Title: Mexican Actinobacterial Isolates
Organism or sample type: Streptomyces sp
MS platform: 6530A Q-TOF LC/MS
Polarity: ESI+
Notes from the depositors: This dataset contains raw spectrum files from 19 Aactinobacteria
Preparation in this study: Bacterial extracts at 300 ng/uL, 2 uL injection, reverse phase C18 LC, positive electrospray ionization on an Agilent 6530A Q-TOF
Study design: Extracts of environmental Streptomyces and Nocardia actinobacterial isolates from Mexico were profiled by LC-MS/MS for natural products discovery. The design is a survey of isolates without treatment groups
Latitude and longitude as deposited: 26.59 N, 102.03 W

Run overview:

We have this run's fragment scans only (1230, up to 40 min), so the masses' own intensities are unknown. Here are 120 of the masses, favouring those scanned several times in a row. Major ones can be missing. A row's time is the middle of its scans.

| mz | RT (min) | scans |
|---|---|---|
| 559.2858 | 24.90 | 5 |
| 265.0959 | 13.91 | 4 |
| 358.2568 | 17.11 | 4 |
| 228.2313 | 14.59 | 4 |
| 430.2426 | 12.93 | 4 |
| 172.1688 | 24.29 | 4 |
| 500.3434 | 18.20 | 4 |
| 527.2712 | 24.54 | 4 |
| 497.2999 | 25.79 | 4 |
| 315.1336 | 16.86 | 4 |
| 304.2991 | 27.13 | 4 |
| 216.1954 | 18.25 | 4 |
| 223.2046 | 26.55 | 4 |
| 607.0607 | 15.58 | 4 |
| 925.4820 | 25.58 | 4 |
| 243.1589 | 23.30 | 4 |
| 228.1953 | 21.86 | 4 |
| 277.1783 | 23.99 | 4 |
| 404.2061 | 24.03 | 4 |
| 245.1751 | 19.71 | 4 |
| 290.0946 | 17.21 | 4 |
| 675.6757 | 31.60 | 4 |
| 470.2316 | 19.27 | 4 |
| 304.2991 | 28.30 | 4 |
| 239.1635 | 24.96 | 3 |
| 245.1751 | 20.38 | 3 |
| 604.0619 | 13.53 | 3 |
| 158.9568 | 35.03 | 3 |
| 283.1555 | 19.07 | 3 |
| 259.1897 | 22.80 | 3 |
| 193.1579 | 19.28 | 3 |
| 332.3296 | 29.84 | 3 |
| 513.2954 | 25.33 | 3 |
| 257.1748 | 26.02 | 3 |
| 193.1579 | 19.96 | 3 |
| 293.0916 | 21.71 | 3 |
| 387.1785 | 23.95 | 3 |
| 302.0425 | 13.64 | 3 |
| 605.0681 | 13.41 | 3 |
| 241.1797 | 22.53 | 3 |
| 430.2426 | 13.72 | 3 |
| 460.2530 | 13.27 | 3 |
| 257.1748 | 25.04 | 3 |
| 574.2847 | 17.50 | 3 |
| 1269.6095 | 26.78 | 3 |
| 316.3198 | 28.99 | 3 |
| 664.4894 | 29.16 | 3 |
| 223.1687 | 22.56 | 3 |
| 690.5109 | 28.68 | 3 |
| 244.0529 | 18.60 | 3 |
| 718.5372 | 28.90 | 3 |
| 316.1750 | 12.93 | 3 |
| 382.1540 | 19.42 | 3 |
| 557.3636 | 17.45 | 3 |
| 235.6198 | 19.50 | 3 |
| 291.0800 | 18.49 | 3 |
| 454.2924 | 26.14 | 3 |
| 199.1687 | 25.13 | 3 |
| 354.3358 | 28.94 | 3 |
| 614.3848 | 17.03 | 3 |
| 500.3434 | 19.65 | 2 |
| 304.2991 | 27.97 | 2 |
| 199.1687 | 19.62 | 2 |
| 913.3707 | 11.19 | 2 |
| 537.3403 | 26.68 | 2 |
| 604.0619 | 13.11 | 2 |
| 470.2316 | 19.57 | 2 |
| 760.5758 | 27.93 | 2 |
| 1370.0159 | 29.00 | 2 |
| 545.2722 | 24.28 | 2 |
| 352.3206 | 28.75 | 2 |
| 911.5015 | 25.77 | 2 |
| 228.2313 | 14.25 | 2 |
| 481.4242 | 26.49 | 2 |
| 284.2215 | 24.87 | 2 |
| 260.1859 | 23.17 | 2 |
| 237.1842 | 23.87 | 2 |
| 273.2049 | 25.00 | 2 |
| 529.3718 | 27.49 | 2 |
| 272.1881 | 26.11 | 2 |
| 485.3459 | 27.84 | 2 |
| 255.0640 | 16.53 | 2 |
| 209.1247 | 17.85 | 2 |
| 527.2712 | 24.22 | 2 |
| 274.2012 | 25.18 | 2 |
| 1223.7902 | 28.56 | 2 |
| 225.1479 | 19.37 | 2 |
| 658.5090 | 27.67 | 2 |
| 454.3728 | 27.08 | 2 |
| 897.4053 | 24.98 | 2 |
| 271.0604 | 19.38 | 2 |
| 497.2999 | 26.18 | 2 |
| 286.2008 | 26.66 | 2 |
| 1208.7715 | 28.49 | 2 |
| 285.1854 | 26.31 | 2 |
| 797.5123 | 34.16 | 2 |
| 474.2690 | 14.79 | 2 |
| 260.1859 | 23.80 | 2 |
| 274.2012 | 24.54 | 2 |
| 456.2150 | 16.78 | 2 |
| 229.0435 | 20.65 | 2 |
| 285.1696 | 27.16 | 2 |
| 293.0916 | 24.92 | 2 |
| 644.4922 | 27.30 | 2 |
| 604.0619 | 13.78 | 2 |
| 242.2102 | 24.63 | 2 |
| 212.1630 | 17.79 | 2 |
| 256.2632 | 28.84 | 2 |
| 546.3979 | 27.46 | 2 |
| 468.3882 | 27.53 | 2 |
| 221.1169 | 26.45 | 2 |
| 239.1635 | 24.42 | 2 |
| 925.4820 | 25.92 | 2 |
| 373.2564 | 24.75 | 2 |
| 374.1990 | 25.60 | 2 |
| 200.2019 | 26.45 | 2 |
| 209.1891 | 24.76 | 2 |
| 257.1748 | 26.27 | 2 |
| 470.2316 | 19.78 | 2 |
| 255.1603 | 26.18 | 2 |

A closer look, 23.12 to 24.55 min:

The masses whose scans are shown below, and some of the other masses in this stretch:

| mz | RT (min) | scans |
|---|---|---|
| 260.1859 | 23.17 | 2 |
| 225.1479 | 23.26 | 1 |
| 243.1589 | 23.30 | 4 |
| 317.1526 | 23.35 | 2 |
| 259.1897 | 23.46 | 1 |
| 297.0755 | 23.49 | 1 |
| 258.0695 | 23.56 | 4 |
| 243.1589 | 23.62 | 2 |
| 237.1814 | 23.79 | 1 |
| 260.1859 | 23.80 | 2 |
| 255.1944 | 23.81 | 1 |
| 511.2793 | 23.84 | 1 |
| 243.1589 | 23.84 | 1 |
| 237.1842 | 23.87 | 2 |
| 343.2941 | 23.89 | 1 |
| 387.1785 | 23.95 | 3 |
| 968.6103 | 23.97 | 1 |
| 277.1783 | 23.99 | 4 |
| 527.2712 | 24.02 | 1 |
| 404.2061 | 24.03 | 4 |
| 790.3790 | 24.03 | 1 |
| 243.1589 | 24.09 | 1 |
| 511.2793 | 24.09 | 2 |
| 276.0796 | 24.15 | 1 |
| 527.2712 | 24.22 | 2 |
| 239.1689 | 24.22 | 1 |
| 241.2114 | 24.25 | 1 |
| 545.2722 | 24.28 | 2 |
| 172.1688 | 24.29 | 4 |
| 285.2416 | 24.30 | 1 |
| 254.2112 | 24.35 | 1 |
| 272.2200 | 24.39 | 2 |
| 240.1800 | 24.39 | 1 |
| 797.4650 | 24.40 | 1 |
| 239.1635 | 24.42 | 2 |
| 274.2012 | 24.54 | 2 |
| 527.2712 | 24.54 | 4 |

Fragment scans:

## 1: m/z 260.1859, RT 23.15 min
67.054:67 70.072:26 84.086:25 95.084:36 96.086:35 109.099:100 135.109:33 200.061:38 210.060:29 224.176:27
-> Best ion formula, uncertain: C13H26NO4+. Some main peaks are unassigned, so the spectrum may be mixed.

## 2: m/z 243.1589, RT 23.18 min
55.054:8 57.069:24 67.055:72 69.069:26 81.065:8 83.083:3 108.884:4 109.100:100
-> Ion C13H23O4+, likely [M+H]+ of C13H22O4; structure open.
Annotated peaks:
m/z 109.100 C8H13+
m/z 69.069 C5H9+
m/z 67.055 C5H7+
m/z 57.069 C4H9+
m/z 55.054 C4H7+

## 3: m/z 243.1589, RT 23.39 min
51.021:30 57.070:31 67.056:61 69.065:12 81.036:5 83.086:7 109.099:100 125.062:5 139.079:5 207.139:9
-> Ion C13H23O4+, likely [M+H]+ of C13H22O4; structure open.
Annotated peaks:
m/z 207.139 C13H19O2+
m/z 109.099 C8H13+
m/z 83.086 C6H11+
m/z 67.056 C5H7+
m/z 57.070 C4H9+

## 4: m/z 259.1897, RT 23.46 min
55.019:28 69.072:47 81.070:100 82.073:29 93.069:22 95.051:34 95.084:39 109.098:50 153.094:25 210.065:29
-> Best ion formula, uncertain: C14H27O4+. A better scan would help confirm this. Some main peaks are unassigned, so the spectrum may be mixed.

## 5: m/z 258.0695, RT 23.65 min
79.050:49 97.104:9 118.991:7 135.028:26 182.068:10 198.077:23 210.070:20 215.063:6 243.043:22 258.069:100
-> Best ion formula, uncertain: C13H12N3OS+. A better scan would help confirm this.

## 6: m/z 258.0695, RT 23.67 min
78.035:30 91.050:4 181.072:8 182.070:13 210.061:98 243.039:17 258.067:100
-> Composition C13H12N3OS+; not identified further. A better scan would help confirm this.

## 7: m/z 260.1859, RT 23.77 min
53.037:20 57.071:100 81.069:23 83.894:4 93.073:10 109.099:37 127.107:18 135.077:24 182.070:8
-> Best ion formula, uncertain: C13H26NO4+.
Annotated peaks:
m/z 81.069 C6H9+
m/z 57.071 C4H9+
m/z 53.037 C4H5+

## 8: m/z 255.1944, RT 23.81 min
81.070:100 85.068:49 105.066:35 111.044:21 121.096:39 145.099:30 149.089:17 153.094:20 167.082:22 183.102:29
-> Best ion formula, uncertain: C15H27O3+. Some main peaks are unassigned, so the spectrum may be mixed.

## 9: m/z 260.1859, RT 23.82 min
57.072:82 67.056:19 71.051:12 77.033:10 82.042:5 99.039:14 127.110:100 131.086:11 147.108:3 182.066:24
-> Best ion formula, uncertain: C13H26NO4+.
Annotated peaks:
m/z 131.086 C10H11+
m/z 127.110 C8H15O+
m/z 71.051 C4H7O+
m/z 57.072 C4H9+

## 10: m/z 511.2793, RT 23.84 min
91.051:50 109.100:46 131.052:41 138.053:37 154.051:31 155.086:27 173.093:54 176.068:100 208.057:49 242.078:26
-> No confident match or formula.

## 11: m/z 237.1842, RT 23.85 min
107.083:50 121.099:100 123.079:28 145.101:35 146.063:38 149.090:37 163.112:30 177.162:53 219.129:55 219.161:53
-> Best ion formula, uncertain: C15H25O2+. Some main peaks are unassigned, so the spectrum may be mixed.

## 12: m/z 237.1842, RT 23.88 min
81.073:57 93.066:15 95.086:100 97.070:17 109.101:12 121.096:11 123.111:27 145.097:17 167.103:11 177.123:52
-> Best ion formula, uncertain: C15H25O2+. Some main peaks are unassigned, so the spectrum may be mixed.

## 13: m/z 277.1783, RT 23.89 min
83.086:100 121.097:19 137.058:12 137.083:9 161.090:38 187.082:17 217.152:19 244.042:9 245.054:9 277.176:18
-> Small ions: 83.086 C6H11+.

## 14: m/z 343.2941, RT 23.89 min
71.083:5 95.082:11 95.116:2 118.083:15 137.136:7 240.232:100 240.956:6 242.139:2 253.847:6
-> Composition C19H39N2O3+; not identified further. Class: Carboxylic acids and derivatives.
Annotated peaks:
m/z 240.232 C15H30NO+

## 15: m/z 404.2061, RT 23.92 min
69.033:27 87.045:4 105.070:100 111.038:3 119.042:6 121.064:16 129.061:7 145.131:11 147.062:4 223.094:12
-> Ion C22H30NO6+, likely [M+NH4]+ of C22H26O6; structure open.
Structure candidates for C22H26O6 [M+NH4]+, most likely first:
Cc1ccc(C2OC3COC(c4ccc(C)cc4)OC3C(C(O)CO)O2)cc1 (0.43)
Cc1ccc(C2OCC(C(O)C(O)C3COC(c4ccc(C)cc4)O3)O2)cc1 (0.09)
Cc1ccccc1C1OC2COC(c3ccccc3C)OC2C(C(O)CO)O1 (0.04)
Cc1ccc(C2OCC(C3OC(c4ccc(C)cc4)OC3C(O)CO)O2)cc1 (0.03)
not listed (0.41)
Annotated peaks:
m/z 223.094 C12H15O4+
m/z 121.064 C8H9O+
m/z 105.070 C8H9+
m/z 69.033 C4H5O+

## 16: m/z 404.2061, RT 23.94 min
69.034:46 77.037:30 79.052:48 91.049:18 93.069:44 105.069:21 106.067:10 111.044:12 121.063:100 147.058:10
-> Ion C22H30NO6+, likely [M+NH4]+ of C22H26O6; structure open. A better scan would help confirm this.
Structure candidates for C22H26O6 [M+NH4]+, most likely first:
Cc1ccc(C2OC3COC(c4ccc(C)cc4)OC3C(C(O)CO)O2)cc1 (0.42)
Cc1ccc(C2OCC(C(O)C(O)C3COC(c4ccc(C)cc4)O3)O2)cc1 (0.08)
Cc1ccccc1C1OC2COC(c3ccccc3C)OC2C(C(O)CO)O1 (0.04)
Cc1ccc(C2OCC(C3OC(c4ccc(C)cc4)OC3C(O)CO)O2)cc1 (0.03)
not listed (0.43)
Annotated peaks:
m/z 121.063 C8H9O+
m/z 111.044 C6H7O2+
m/z 105.069 C8H9+
m/z 93.069 C7H9+
m/z 77.037 C6H5+
m/z 69.034 C4H5O+

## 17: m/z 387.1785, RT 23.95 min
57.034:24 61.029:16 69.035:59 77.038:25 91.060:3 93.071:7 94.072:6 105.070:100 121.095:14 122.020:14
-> Best ion formula, uncertain: C22H27O6+. A better scan would help confirm this.
Structure candidates for C22H26O6 [M+H]+, most likely first:
Cc1ccc(Cc2cc3c(cc2C)COC32OC(CO)C(O)C(O)C2O)cc1 (0.27)
not listed (0.73)
Annotated peaks:
m/z 105.070 C8H9+
m/z 93.071 C7H9+
m/z 77.038 C6H5+
m/z 69.035 C4H5O+
m/z 61.029 C2H5O2+
m/z 57.034 C3H5O+

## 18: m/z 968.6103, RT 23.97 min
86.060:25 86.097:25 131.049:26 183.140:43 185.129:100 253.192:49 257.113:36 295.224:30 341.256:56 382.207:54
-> Small ions: 86.097 C5H12N+, 86.060 C4H8NO+.

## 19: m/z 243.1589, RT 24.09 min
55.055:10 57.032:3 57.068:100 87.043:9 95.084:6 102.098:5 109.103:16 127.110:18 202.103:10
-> Composition C13H23O4+; not identified further.
Structure candidates for C13H22O4 [M+H]+, most likely first:
CCCCCCCC(=O)OCC1COC(=O)C1 (in silico) (0.11)
not listed (0.89)
Annotated peaks:
m/z 127.110 C8H15O+
m/z 109.103 C8H13+
m/z 95.084 C7H11+
m/z 87.043 C4H7O2+
m/z 57.068 C4H9+
m/z 55.055 C4H7+

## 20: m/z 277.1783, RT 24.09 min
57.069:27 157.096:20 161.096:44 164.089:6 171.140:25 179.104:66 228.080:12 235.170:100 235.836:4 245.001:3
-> Ion C17H25O3+, likely [M+H]+ of C17H24O3; structure open.
Structure candidates for C17H24O3 [M+H]+, most likely first:
(2,6-ditert-butyl-4-formylphenyl) acetate, CC(=O)Oc1c(C(C)(C)C)cc(C=O)cc1C(C)(C)C (0.06)
(2,4-ditert-butyl-6-formylphenyl) acetate, CC(=O)Oc1c(C=O)cc(C(C)(C)C)cc1C(C)(C)C (0.04)
(3,6-ditert-butyl-2-formylphenyl) acetate, CC(=O)Oc1c(C(C)(C)C)ccc(C(C)(C)C)c1C=O (0.04)
not listed (0.86)
Annotated peaks:
m/z 235.170 C15H23O2+
m/z 171.140 C10H19O2+
m/z 161.096 C11H13O+
m/z 57.069 C4H9+

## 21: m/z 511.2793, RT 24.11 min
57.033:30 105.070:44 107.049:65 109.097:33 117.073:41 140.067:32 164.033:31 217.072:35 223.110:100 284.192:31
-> Small ions: 57.033 C3H5O+.

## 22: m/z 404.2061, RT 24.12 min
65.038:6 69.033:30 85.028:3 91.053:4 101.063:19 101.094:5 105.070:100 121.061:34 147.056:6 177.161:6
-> Ion C22H30NO6+, likely [M+NH4]+ of C22H26O6; structure open.
Structure candidates for C22H26O6 [M+NH4]+, most likely first:
Cc1ccc(C2OC3COC(c4ccc(C)cc4)OC3C(C(O)CO)O2)cc1 (0.43)
Cc1ccc(C2OCC(C(O)C(O)C3COC(c4ccc(C)cc4)O3)O2)cc1 (0.09)
Cc1ccccc1C1OC2COC(c3ccccc3C)OC2C(C(O)CO)O1 (0.04)
Cc1ccc(C2OCC(C3OC(c4ccc(C)cc4)OC3C(O)CO)O2)cc1 (0.03)
not listed (0.41)
Annotated peaks:
m/z 105.070 C8H9+
m/z 101.094 C6H13O+
m/z 91.053 C7H7+
m/z 69.033 C4H5O+
m/z 65.038 C5H5+

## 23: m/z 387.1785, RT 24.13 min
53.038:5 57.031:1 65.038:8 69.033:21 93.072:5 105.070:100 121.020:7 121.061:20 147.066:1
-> Ion C22H27O6+, likely [M+H]+ of C22H26O6; structure open.
Structure candidates for C22H26O6 [M+H]+, most likely first:
Cc1ccc(C2OC3COC(c4ccc(C)cc4)OC3C(C(O)CO)O2)cc1 (0.34)
Cc1ccccc1C1(C)OC2COC(c3ccccc3)OC2C(C(O)CO)O1 (0.11)
Cc1ccc(C2OCC(C(O)C(O)C3COC(c4ccc(C)cc4)O3)O2)cc1 (0.06)
CC1(c2ccccc2)OC2COC(C)(c3ccccc3)OC2C(C(O)CO)O1 (0.05)
Cc1ccc(C2OCC(C3OC(c4ccc(C)cc4)OC3C(O)CO)O2)cc1 (0.04)
not listed (0.40)
Annotated peaks:
m/z 105.070 C8H9+
m/z 69.033 C4H5O+
m/z 65.038 C5H5+
m/z 53.038 C4H5+

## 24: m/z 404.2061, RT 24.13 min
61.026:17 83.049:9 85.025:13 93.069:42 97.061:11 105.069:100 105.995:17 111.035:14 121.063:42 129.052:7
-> Best ion formula, uncertain: C22H30NO6+. Another ion of the same compound would help confirm this.
Annotated peaks:
m/z 121.063 C8H9O+
m/z 105.069 C8H9+
m/z 93.069 C7H9+
m/z 83.049 C5H7O+

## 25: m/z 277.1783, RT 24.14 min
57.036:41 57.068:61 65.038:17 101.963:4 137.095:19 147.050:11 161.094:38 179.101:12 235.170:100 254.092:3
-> Best ion formula, uncertain: C15H26NaO3+. Another ion of the same compound would help confirm this.
Annotated peaks:
m/z 235.170 C15H23O2+
m/z 161.094 C9H14NaO+

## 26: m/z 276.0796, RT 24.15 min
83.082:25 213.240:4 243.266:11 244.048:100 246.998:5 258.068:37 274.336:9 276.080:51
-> Best ion formula, uncertain: C13H14N3O2S+.

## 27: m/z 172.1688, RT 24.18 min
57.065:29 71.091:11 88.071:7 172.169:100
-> Composition C10H22NO+; not identified further. A better scan would help confirm this.

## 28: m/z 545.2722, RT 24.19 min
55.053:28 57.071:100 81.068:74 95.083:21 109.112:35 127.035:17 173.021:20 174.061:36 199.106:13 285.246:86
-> Tentatively the lipid LPI 14:0 (C23H45O12P, [M+H]+). A better scan would help confirm this.
Annotated peaks:
m/z 173.021 C3H10O6P+
m/z 81.068 C6H9+
m/z 57.071 C4H9+
m/z 55.053 C4H7+

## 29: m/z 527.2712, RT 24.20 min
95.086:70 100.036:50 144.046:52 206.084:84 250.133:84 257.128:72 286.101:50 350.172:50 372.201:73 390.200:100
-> Small ions: 95.086 C7H11+.

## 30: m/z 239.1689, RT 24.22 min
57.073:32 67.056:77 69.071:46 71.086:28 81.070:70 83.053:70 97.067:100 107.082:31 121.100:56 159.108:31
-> Not annotated.

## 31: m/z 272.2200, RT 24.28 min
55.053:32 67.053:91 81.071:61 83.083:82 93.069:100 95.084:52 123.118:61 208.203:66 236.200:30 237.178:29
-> Best ion formula, uncertain: C15H30NO3+.
Annotated peaks:
m/z 236.200 C15H26NO+
m/z 208.203 C14H26N+
m/z 123.118 C9H15+
m/z 95.084 C7H11+
m/z 93.069 C7H9+
m/z 81.071 C6H9+
m/z 67.053 C5H7+
m/z 55.053 C4H7+

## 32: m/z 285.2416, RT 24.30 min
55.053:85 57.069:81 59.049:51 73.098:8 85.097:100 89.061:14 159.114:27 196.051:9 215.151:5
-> Best ion formula, uncertain: C17H33O3+. A better scan would help confirm this.
Annotated peaks:
m/z 59.049 C3H7O+
m/z 57.069 C4H9+
m/z 55.053 C4H7+

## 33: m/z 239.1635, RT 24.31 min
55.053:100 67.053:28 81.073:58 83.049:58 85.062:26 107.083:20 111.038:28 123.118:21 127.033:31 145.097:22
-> Best ion formula, uncertain: C12H24NaO3+. Another ion of the same compound would help confirm this.
Annotated peaks:
m/z 123.118 C9H15+
m/z 83.049 C5H7O+
m/z 55.053 C4H7+

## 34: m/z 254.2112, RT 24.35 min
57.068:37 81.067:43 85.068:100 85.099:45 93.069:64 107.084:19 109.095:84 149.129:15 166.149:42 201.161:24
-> Best ion formula, uncertain: C15H28NO2+. A better scan would help confirm this. Some main peaks are unassigned, so the spectrum may be mixed.

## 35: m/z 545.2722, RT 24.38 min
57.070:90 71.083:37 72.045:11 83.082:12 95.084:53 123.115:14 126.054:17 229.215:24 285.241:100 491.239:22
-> Tentatively the lipid LPI 14:0 (C23H45O12P, [M+H]+). A better scan would help confirm this.
Annotated peaks:
m/z 491.239 C23H40O9P+
m/z 285.241 C17H33O3+
m/z 229.215 C14H29O2+
m/z 123.115 C9H15+
m/z 95.084 C7H11+
m/z 57.070 C4H9+

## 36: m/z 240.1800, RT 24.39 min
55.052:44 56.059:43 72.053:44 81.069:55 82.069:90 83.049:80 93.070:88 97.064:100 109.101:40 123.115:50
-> No confident match or formula.

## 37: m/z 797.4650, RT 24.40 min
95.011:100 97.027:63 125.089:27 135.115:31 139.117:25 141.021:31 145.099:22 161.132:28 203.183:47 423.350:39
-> Best ion formula, uncertain: C42H69O14+. A better scan would help confirm this.
Annotated peaks:
m/z 423.350 C26H47O4+
m/z 161.132 C12H17+
m/z 135.115 C10H15+
m/z 97.027 C5H5O2+
m/z 95.011 C5H3O2+

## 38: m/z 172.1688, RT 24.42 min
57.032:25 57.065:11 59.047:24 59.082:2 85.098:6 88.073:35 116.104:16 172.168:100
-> Composition C10H22NO+; not identified further. A better scan would help confirm this.

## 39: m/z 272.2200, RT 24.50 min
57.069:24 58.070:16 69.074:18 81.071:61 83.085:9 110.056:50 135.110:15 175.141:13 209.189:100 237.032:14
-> Best ion formula, uncertain: C15H30NO3+. A better scan would help confirm this.
Annotated peaks:
m/z 209.189 C14H25O+
m/z 83.085 C6H11+
m/z 81.071 C6H9+
m/z 57.069 C4H9+

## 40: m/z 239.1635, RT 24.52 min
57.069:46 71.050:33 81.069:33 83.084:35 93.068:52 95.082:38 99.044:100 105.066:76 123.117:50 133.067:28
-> Best ion formula, uncertain: C14H23O3+.
Annotated peaks:
m/z 123.117 C9H15+
m/z 99.044 C5H7O2+
m/z 93.068 C7H9+
m/z 83.084 C6H11+
m/z 81.069 C6H9+
m/z 71.050 C4H7O+
m/z 57.069 C4H9+

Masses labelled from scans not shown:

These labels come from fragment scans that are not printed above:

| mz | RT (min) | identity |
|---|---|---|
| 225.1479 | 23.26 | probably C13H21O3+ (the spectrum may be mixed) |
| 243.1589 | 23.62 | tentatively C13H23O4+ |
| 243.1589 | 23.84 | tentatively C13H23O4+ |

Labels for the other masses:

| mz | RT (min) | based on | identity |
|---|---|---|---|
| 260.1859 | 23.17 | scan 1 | tentatively C13H26NO4+ (the spectrum may be mixed) |
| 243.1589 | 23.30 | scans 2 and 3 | probably C13H22O4 [M+H]+ |
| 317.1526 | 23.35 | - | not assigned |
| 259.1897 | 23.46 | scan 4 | tentatively C14H27O4+ (the spectrum may be mixed) |
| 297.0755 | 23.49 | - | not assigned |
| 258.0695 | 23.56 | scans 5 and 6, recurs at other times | tentatively C13H12N3OS+ (perhaps background, or a peak's tail) |
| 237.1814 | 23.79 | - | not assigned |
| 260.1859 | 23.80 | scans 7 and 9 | tentatively C13H26NO4+ |
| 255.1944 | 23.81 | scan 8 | tentatively C15H27O3+ (the spectrum may be mixed) |
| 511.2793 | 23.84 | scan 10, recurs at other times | not assigned (perhaps background, or a peak's tail) |
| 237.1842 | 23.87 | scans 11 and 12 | tentatively C15H25O2+ (the spectrum may be mixed) |
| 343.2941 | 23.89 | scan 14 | C19H39N2O3+ |
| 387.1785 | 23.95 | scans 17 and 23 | probably C22H26O6 [M+H]+ |
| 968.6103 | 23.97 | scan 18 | not assigned |
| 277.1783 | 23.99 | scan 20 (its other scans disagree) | probably C17H24O3 [M+H]+ |
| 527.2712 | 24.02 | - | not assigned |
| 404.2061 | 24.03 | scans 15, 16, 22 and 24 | probably C22H26O6 [M+NH4]+ |
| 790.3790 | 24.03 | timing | probably [2M+NH4]+ of the molecule that gives 404.2061 (C22H26O6) |
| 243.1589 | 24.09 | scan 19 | C13H23O4+ |
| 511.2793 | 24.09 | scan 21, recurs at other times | not assigned (perhaps background, or a peak's tail) |
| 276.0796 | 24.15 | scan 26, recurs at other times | tentatively C13H14N3O2S+ (perhaps background, or a peak's tail) |
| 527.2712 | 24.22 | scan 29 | not assigned |
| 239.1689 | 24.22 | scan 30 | not assigned |
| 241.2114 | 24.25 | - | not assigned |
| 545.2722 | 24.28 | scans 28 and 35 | tentatively LPI 14:0, C23H45O12P [M+H]+ |
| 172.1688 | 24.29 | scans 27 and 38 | probably C10H22NO+ |
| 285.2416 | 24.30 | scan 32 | tentatively C17H33O3+ |
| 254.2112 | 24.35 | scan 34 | tentatively C15H28NO2+ (the spectrum may be mixed) |
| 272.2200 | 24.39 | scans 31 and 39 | tentatively C15H30NO3+ |
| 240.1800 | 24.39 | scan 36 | not assigned |
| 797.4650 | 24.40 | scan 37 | tentatively C42H69O14+ |
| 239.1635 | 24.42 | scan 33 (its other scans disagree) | tentatively C12H24NaO3+ |
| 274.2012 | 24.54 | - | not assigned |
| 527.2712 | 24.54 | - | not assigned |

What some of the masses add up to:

- At 24.03 min, 2 masses probably come from one molecule, C22H26O6: 404.2061 [M+NH4]+ and 790.3790 [2M+NH4]+.